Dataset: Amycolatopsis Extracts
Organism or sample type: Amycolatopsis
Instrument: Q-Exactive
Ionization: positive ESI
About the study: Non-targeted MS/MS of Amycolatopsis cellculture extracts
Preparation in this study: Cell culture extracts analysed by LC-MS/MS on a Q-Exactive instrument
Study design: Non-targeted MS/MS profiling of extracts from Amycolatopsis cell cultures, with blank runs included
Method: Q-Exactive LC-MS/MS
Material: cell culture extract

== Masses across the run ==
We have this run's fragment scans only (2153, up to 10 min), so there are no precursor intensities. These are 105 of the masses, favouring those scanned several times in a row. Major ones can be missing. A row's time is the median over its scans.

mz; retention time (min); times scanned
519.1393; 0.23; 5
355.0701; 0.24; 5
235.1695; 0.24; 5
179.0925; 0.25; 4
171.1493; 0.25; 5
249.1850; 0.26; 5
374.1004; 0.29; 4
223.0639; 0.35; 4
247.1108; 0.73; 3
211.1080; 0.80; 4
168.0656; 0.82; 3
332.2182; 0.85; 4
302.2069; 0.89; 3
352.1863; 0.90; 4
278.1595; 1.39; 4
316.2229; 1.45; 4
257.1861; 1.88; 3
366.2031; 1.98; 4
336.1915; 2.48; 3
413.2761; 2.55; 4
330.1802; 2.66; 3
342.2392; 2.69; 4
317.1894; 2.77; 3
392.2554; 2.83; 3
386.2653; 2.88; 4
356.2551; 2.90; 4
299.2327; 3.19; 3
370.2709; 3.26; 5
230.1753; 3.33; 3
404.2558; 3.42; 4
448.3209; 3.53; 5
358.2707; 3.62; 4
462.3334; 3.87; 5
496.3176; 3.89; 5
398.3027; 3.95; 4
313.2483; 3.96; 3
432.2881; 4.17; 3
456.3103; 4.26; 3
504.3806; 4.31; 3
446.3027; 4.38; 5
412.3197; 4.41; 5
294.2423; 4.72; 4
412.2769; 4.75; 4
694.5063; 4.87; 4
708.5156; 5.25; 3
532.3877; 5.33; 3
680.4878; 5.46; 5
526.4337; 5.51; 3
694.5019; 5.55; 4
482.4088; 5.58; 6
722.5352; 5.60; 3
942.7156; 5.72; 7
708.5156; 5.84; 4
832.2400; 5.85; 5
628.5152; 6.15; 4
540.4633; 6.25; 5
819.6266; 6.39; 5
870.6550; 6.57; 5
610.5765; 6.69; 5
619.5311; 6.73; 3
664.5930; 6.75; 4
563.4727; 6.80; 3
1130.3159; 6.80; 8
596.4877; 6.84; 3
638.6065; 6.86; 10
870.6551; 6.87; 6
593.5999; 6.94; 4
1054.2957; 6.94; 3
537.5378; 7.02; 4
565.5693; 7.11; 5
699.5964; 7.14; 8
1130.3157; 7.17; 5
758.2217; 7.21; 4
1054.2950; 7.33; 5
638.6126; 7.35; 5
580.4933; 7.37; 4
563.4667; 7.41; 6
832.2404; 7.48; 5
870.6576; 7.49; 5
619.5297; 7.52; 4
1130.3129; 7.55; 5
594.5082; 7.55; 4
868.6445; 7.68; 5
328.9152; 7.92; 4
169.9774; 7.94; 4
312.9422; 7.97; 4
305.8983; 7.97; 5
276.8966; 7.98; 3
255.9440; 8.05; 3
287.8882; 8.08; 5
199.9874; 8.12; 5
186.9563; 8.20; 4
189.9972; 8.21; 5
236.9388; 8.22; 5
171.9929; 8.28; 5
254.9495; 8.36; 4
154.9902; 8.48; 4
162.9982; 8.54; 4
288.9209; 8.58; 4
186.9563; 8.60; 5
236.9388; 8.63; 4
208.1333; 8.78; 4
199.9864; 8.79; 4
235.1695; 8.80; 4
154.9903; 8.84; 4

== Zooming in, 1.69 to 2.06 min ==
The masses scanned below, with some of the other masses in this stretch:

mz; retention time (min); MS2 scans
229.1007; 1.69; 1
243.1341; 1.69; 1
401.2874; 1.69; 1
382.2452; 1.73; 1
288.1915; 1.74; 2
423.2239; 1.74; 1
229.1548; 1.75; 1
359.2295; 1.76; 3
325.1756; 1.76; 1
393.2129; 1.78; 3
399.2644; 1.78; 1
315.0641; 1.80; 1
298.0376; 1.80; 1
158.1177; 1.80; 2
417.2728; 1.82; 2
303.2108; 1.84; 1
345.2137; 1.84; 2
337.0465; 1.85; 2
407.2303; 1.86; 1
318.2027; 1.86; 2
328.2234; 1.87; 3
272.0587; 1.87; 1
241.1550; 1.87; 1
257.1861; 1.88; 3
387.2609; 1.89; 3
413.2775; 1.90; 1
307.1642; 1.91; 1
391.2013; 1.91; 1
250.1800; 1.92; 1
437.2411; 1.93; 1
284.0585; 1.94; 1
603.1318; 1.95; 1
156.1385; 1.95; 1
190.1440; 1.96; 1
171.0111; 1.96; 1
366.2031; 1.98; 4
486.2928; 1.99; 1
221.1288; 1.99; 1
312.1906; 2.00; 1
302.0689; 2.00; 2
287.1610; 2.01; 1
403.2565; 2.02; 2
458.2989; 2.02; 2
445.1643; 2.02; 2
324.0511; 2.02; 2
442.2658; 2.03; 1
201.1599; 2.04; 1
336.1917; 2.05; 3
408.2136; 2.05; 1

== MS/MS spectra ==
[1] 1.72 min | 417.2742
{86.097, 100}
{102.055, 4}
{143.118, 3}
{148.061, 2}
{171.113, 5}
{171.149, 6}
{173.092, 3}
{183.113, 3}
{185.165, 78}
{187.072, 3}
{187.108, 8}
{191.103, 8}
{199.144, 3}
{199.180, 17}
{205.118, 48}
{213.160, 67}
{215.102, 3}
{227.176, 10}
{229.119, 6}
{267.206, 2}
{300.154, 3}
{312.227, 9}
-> C19H37N4O6+; most likely C19H36N4O6 as [M+H]+. No structure assigned. Estimated probability 0.98. Class: Polypeptides.
Fragment ions:
312.227: C16H30N3O3+
229.119: C10H17N2O4+
227.176: C12H23N2O2+
213.160: C11H21N2O2+
205.118: C8H17N2O4+
199.180: C11H23N2O+
191.103: C7H15N2O4+
187.108: C8H15N2O3+
185.165: C10H21N2O+
171.149: C9H19N2O+
171.113: C8H15N2O2+
102.055: C4H8NO2+
86.097: C5H12N+

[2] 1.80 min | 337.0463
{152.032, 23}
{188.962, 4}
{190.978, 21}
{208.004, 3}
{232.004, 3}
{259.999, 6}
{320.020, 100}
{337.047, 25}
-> C12H14N2NaO6S+; most likely C12H14N2O6S as [M+Na]+. No structure assigned. Estimated probability 0.92. Class: Carboxylic acids and derivatives. This ion alone may not settle the call.
Fragment ions:
337.047: C12H14N2NaO6S+ (precursor)
320.020: C12H11NNaO6S+ (loss of NH3)
259.999: C10H7NNaO4S+ (loss of C2H7NO2)
190.978: C7H4NaO3S+
152.032: C5H7NNaO3+

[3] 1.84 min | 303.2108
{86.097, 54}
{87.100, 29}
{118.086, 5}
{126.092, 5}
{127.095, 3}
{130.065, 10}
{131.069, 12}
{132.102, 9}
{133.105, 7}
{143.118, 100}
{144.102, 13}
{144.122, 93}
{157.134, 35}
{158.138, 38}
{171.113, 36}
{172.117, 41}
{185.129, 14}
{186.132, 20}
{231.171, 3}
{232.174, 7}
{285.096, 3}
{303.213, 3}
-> Tentative composition C14H28N3O4+. What was isolated is the M+1 isotope of that ion. Estimated probability 0.73.

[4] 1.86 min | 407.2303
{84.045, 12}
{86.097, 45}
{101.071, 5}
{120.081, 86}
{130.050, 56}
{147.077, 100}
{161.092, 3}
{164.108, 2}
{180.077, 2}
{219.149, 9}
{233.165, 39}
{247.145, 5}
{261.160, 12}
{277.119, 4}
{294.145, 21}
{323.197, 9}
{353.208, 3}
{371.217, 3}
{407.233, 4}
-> Tentatively Leu-Phe-Gln, CC(C)CC(N)C(=O)NC(Cc1ccccc1)C(=O)NC(CCC(N)=O)C(=O)O or a related isomer (C20H30N4O5, [M+H]+). Estimated probability 0.52. Class: Polypeptides.
Candidates for C20H30N4O5 [M+H]+, with the chance of each:
Leu-Phe-Gln, CC(C)CC(N)C(=O)NC(Cc1ccccc1)C(=O)NC(CCC(N)=O)C(=O)O (20%)
Ile-Phe-Gln, CCC(C)C(N)C(=O)NC(Cc1ccccc1)C(=O)NC(CCC(N)=O)C(=O)O (18%)
not listed (62%)
Fragment ions:
407.233: C20H31N4O5+ (precursor)
323.197: C17H27N2O4+ (loss of C3H4N2O)
294.145: C14H20N3O4+
261.160: C15H21N2O2+
247.145: C14H19N2O2+
233.165: C14H21N2O+
219.149: C13H19N2O+
147.077: C5H11N2O3+
130.050: C5H8NO3+
120.081: C8H10N+
101.071: C4H9N2O+
86.097: C5H12N+
84.045: C4H6NO+

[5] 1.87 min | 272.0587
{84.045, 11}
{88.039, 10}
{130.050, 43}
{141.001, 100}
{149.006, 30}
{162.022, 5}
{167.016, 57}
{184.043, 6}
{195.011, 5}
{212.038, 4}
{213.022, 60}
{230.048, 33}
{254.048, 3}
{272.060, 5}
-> Level 4: C11H13NO5S | [M+H]+.
Fragment ions:
272.060: C11H14NO5S+ (precursor)
230.048: C9H12NO4S+ (loss of C2H2O)
213.022: C9H9O4S+ (loss of C2H5NO)
212.038: C9H10NO3S+ (loss of C2H4O2)
195.011: C9H7O3S+ (loss of C2H7NO2)
184.043: C8H10NO2S+ (loss of C3H4O3)
167.016: C8H7O2S+
162.022: C5H8NO3S+
149.006: C8H5OS+
141.001: C6H5O2S+
130.050: C5H8NO3+
88.039: C3H6NO2+
84.045: C4H6NO+

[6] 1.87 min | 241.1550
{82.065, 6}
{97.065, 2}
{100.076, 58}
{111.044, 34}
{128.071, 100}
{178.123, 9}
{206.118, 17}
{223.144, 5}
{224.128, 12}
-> Ion formula C12H21N2O3+; adduct and structure open. Estimated probability 1.00.
Fragment ions:
224.128: C12H18NO3+ (loss of NH3)
223.144: C12H19N2O2+ (loss of H2O)
206.118: C12H16NO2+ (loss of H2O + NH3)
178.123: C11H16NO+ (loss of CH5NO2)
128.071: C6H10NO2+
111.044: C6H7O2+
100.076: C5H10NO+
82.065: C5H8N+

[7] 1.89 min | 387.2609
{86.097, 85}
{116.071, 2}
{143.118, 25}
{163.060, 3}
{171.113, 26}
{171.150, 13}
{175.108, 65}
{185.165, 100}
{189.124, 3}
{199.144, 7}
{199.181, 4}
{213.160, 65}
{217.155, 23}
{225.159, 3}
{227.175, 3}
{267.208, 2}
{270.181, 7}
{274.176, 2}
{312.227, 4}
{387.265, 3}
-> C18H35N4O5+; most likely C18H34N4O5 as [M+H]+. No structure assigned. Estimated probability 0.99. Class: Polypeptides.
Fragment ions:
387.265: C18H35N4O5+ (precursor)
312.227: C16H30N3O3+ (loss of C2H5NO2)
270.181: C13H24N3O3+
217.155: C10H21N2O3+
213.160: C11H21N2O2+
199.144: C10H19N2O2+
185.165: C10H21N2O+
175.108: C7H15N2O3+
171.150: C9H19N2O+
171.113: C8H15N2O2+
143.118: C7H15N2O+
86.097: C5H12N+

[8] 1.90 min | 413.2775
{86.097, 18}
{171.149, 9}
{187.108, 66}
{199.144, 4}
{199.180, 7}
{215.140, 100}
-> C20H37N4O5+; most likely C20H36N4O5 as [M+H]+. No structure assigned. Estimated probability 0.98. Class: Polypeptides.
Fragment ions:
215.140: C10H19N2O3+
199.180: C11H23N2O+
187.108: C8H15N2O3+
171.149: C9H19N2O+
86.097: C5H12N+

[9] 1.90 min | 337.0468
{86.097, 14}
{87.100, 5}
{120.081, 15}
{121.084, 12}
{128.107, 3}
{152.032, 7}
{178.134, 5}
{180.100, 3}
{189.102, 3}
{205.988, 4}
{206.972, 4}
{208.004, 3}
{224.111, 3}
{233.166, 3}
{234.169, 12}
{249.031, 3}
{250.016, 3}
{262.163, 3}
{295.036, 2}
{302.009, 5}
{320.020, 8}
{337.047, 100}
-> Precursor loses NH3 to 320.020, H2O + NH3 to 302.009, C2H2O to 295.036, C5H7NO3 to 208.004. By mass alone: 128.107 C7H14NO+, 120.081 C8H10N+, 86.097 C5H12N+. Formula: undetermined. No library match.

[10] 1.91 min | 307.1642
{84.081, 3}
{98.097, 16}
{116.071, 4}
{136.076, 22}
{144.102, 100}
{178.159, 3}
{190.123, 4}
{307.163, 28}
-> Tentative composition C16H23N2O4+. Estimated probability 0.87.
Candidates for C16H22N2O4 [M+H]+, with the chance of each:
CCOC(=O)C1CCCN1C(=O)C(N)Cc1ccc(O)cc1 (28%)
not listed (72%)
Fragment ions:
307.163: C16H23N2O4+ (precursor)
190.123: C12H16NO+
144.102: C7H14NO2+
136.076: C8H10NO+
98.097: C6H12N+

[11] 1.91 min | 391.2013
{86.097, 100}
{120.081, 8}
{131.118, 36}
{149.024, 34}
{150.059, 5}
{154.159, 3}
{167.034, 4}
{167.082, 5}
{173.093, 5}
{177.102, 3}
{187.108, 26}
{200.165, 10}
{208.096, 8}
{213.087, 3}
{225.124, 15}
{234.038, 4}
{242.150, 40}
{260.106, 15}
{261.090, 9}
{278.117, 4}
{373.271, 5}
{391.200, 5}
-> Tentatively Leu-Gln-Met, CSCCC(NC(=O)C(CCC(N)=O)NC(=O)C(N)CC(C)C)C(=O)O or a related isomer (C16H30N4O5S, [M+H]+). Estimated probability 0.51.
Candidates for C16H30N4O5S [M+H]+, with the chance of each:
Leu-Gln-Met, CSCCC(NC(=O)C(CCC(N)=O)NC(=O)C(N)CC(C)C)C(=O)O (17%)
Ile-Gln-Met, CCC(C)C(N)C(=O)NC(CCC(N)=O)C(=O)NC(CCSC)C(=O)O (5%)
not listed (78%)
Fragment ions:
391.200: C16H31N4O5S+ (precursor)
278.117: C10H20N3O4S+
261.090: C10H17N2O4S+
260.106: C10H18N3O3S+
242.150: C11H20N3O3+
225.124: C11H17N2O3+
208.096: C11H14NO3+
200.165: C11H22NO2+
187.108: C8H15N2O3+
173.093: C7H13N2O3+
167.082: C8H11N2O2+
167.034: C8H7O4+
150.059: C5H12NO2S+
149.024: C8H5O3+
131.118: C6H15N2O+
120.081: C8H10N+
86.097: C5H12N+

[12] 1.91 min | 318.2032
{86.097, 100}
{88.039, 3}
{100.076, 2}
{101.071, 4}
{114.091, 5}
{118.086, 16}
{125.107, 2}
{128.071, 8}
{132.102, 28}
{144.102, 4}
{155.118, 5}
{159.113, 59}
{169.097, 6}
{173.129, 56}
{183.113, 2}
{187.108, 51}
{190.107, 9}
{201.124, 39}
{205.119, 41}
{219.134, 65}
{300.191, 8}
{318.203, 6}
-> C14H28N3O5+; most likely C14H27N3O5 as [M+H]+. No structure assigned. Estimated probability 0.97. Class: Polypeptides.
Fragment ions:
318.203: C14H28N3O5+ (precursor)
300.191: C14H26N3O4+ (loss of H2O)
219.134: C9H19N2O4+ (loss of C5H9NO)
205.119: C8H17N2O4+
201.124: C9H17N2O3+
190.107: C8H16NO4+
187.108: C8H15N2O3+
173.129: C8H17N2O2+
169.097: C8H13N2O2+
159.113: C7H15N2O2+
155.118: C8H15N2O+
132.102: C6H14NO2+
128.071: C6H10NO2+
118.086: C5H12NO2+
114.091: C6H12NO+
101.071: C4H9N2O+
86.097: C5H12N+

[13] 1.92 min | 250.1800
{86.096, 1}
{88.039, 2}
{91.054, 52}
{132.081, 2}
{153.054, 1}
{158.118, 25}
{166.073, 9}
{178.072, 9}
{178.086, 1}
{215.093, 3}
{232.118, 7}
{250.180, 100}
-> C15H24NO2+; most likely C15H24NO2 as [M]+. No structure assigned. Estimated probability 0.80.
Candidates for C15H24NO2 [M]+, with the chance of each:
C[N+](C)(CCCCCC(=O)O)Cc1ccccc1 (in silico) (16%)
not listed (84%)
Fragment ions:
250.180: C15H24NO2+ (precursor)
158.118: C8H16NO2+ (loss of C7H8)
91.054: C7H7+

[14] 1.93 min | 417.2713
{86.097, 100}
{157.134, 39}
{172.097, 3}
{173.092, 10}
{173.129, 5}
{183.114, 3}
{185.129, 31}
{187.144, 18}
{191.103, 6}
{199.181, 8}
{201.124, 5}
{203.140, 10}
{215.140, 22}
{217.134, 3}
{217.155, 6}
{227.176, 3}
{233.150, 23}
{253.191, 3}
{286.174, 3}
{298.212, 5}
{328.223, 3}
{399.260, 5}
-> C19H37N4O6+; most likely C19H36N4O6 as [M+H]+. No structure assigned. Estimated probability 0.94. Class: Polypeptides.
Fragment ions:
399.260: C19H35N4O5+ (loss of H2O)
298.212: C15H28N3O3+
233.150: C10H21N2O4+
217.155: C10H21N2O3+
215.140: C10H19N2O3+
203.140: C9H19N2O3+
201.124: C9H17N2O3+
199.181: C11H23N2O+
191.103: C7H15N2O4+
187.144: C9H19N2O2+
185.129: C9H17N2O2+
173.129: C8H17N2O2+
173.092: C7H13N2O3+
157.134: C8H17N2O+
86.097: C5H12N+

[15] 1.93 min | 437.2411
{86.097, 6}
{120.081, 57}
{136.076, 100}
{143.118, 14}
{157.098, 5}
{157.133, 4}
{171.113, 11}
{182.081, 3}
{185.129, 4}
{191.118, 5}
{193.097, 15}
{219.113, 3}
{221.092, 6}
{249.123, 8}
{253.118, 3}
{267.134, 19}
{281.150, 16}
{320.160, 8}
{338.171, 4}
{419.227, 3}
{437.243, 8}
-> Tentative composition C21H33N4O6+. Estimated probability 0.56.
Fragment ions:
437.243: C21H33N4O6+ (precursor)
320.160: C16H22N3O4+
281.150: C14H21N2O4+
267.134: C13H19N2O4+
249.123: C13H17N2O3+
221.092: C11H13N2O3+
193.097: C10H13N2O2+
191.118: C11H15N2O+
171.113: C8H15N2O2+
157.098: C7H13N2O2+
143.118: C7H15N2O+
136.076: C8H10NO+
120.081: C8H10N+
86.097: C5H12N+

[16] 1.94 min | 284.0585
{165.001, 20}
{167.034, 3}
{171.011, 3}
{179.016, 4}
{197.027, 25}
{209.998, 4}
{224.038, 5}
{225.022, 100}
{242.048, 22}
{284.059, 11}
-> Tentative composition C12H14NO5S+. Estimated probability 0.87. Class: Carboxylic acids and derivatives.
Fragment ions:
284.059: C12H14NO5S+ (precursor)
242.048: C10H12NO4S+ (loss of C2H2O)
225.022: C10H9O4S+ (loss of C2H5NO)
224.038: C10H10NO3S+ (loss of C2H4O2)
197.027: C9H9O3S+ (loss of C3H5NO2)
165.001: C8H5O2S+

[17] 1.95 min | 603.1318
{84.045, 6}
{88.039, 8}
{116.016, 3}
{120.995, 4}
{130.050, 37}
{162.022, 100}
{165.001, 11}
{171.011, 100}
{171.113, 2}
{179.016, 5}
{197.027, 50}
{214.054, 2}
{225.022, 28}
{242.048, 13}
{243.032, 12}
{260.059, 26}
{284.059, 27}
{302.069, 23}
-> By mass alone: 130.050 C5H8NO3+, 88.039 C3H6NO2+, 84.045 C4H6NO+. Formula: undetermined. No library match.

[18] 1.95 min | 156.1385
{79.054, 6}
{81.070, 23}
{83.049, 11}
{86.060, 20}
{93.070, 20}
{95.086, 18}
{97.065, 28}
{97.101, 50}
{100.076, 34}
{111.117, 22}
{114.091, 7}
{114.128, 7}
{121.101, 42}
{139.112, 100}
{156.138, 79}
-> Ion formula C9H18NO+; adduct and structure open. Estimated probability 1.00.
Fragment ions:
156.138: C9H18NO+ (precursor)
139.112: C9H15O+ (loss of NH3)
121.101: C9H13+ (loss of H2O + NH3)
114.128: C7H16N+ (loss of C2H2O)
114.091: C6H12NO+ (loss of C3H6)
111.117: C8H15+ (loss of CH3NO)
100.076: C5H10NO+ (loss of C4H8)
97.101: C7H13+ (loss of C2H5NO)
97.065: C6H9O+ (loss of C3H9N)
95.086: C7H11+ (loss of C2H7NO)
93.070: C7H9+
86.060: C4H8NO+ (loss of C5H10)
83.049: C5H7O+ (loss of C4H11N)
81.070: C6H9+ (loss of C3H9NO)
79.054: C6H7+

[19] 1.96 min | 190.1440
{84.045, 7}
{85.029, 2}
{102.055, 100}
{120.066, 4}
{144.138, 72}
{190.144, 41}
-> C9H20NO3+; most likely C9H19NO3 as [M+H]+. No structure assigned. Estimated probability 0.99. Class: Carboxylic acids and derivatives.
Fragment ions:
190.144: C9H20NO3+ (precursor)
144.138: C8H18NO+ (loss of CH2O2)
102.055: C4H8NO2+ (loss of C5H12O)
84.045: C4H6NO+

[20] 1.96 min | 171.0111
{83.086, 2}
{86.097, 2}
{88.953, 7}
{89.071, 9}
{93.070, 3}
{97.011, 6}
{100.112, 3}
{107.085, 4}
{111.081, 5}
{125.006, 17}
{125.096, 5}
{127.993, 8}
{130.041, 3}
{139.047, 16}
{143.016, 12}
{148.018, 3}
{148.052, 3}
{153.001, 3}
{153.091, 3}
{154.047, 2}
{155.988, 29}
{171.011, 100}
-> C7H7O3S+; most likely C7H6O3S as [M+H]+. No structure assigned. Estimated probability 0.88.
Fragment ions:
171.011: C7H7O3S+ (precursor)
155.988: C6H4O3S+•
153.001: C7H5O2S+ (loss of H2O)
143.016: C6H7O2S+ (loss of CO)
127.993: C5H4O2S+•
125.006: C6H5OS+ (loss of CH2O2)
97.011: C5H5S+ (loss of C2H2O3)

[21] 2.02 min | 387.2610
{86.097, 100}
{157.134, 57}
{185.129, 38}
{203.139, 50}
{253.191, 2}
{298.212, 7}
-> C18H35N4O5+; most likely C18H34N4O5 as [M+H]+. No structure assigned. Estimated probability 0.94. Class: Polypeptides.
Candidates for C18H34N4O5 [M+H]+, with the chance of each:
CCC(C)C(N)C(=O)NC(C)C(=O)NC(C)C(=O)NC(C(=O)O)C(C)CC (5%)
CC(C)CC(N)C(=O)NC(C)C(=O)NC(C)C(=O)NC(CC(C)C)C(=O)O (in silico) (4%)
CC(C)CC(NC(=O)C(C)NC(=O)C(CC(C)C)NC(=O)C(C)N)C(=O)O (4%)
not listed (87%)
Fragment ions:
298.212: C15H28N3O3+ (loss of C3H7NO2)
203.139: C9H19N2O3+
185.129: C9H17N2O2+
157.134: C8H17N2O+
86.097: C5H12N+

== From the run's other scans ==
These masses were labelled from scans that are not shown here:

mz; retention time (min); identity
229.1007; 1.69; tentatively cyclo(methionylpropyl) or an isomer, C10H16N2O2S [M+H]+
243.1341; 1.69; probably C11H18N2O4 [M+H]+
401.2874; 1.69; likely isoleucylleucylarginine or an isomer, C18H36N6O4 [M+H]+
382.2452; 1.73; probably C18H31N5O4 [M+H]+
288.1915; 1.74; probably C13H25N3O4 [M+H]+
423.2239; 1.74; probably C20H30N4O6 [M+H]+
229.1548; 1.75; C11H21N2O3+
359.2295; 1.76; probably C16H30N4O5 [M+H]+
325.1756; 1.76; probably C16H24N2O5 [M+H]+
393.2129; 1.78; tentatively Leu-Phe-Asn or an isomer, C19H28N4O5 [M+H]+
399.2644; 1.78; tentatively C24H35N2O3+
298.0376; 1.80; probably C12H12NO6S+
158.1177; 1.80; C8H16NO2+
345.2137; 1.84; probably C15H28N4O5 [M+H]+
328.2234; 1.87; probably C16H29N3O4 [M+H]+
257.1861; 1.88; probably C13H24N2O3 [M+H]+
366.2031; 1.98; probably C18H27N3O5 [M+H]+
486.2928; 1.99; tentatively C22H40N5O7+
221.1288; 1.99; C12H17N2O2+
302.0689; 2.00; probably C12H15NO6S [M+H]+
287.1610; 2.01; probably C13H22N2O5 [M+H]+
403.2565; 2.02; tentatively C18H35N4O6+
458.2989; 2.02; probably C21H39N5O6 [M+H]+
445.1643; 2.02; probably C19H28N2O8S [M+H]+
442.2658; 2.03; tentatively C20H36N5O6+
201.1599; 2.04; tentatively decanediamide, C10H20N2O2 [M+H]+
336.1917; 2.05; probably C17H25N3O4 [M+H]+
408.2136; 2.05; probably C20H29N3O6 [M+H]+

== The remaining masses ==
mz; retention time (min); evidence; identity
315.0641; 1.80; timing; probably [M+H]+ of the molecule that gives 337.0465 (C12H14N2O6S)
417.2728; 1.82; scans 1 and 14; probably C19H36N4O6 [M+H]+
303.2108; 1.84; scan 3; perhaps an isotope peak of C14H28N3O4+
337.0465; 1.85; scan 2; probably C12H14N2O6S [M+Na]+
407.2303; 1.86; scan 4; tentatively Leu-Phe-Gln or an isomer, C20H30N4O5 [M+H]+
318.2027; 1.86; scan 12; probably C14H27N3O5 [M+H]+
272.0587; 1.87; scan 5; probably C11H13NO5S [M+H]+
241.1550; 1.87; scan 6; C12H21N2O3+
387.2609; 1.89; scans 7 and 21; probably C18H34N4O5 [M+H]+
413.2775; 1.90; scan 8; probably C20H36N4O5 [M+H]+
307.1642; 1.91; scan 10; tentatively C16H23N2O4+
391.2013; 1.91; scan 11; tentatively Leu-Gln-Met or an isomer, C16H30N4O5S [M+H]+
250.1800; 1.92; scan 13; probably C15H24NO2 [M]+
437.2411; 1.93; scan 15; tentatively C21H33N4O6+
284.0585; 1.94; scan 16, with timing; probably [M+H-H2O]+ of the molecule that gives 302.0689 (C12H15NO6S)
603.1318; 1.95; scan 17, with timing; probably [2M+H]+ of the molecule that gives 302.0689 (C12H15NO6S)
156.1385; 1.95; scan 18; C9H18NO+
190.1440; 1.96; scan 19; probably C9H19NO3 [M+H]+
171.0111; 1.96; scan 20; probably C7H6O3S [M+H]+
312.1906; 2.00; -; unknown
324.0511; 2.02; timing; probably [M+Na]+ of the molecule that gives 302.0689 (C12H15NO6S)

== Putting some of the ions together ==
- At 1.85 min, 2 masses probably come from one molecule, C12H14N2O6S: 337.0465 [M+Na]+ and 315.0641 [M+H]+.
- At 2.00 min, 4 masses probably come from one molecule, C12H15NO6S: 302.0689 [M+H]+, 324.0511 [M+Na]+, 284.0585 [M+H-H2O]+ and 603.1318 [2M+H]+.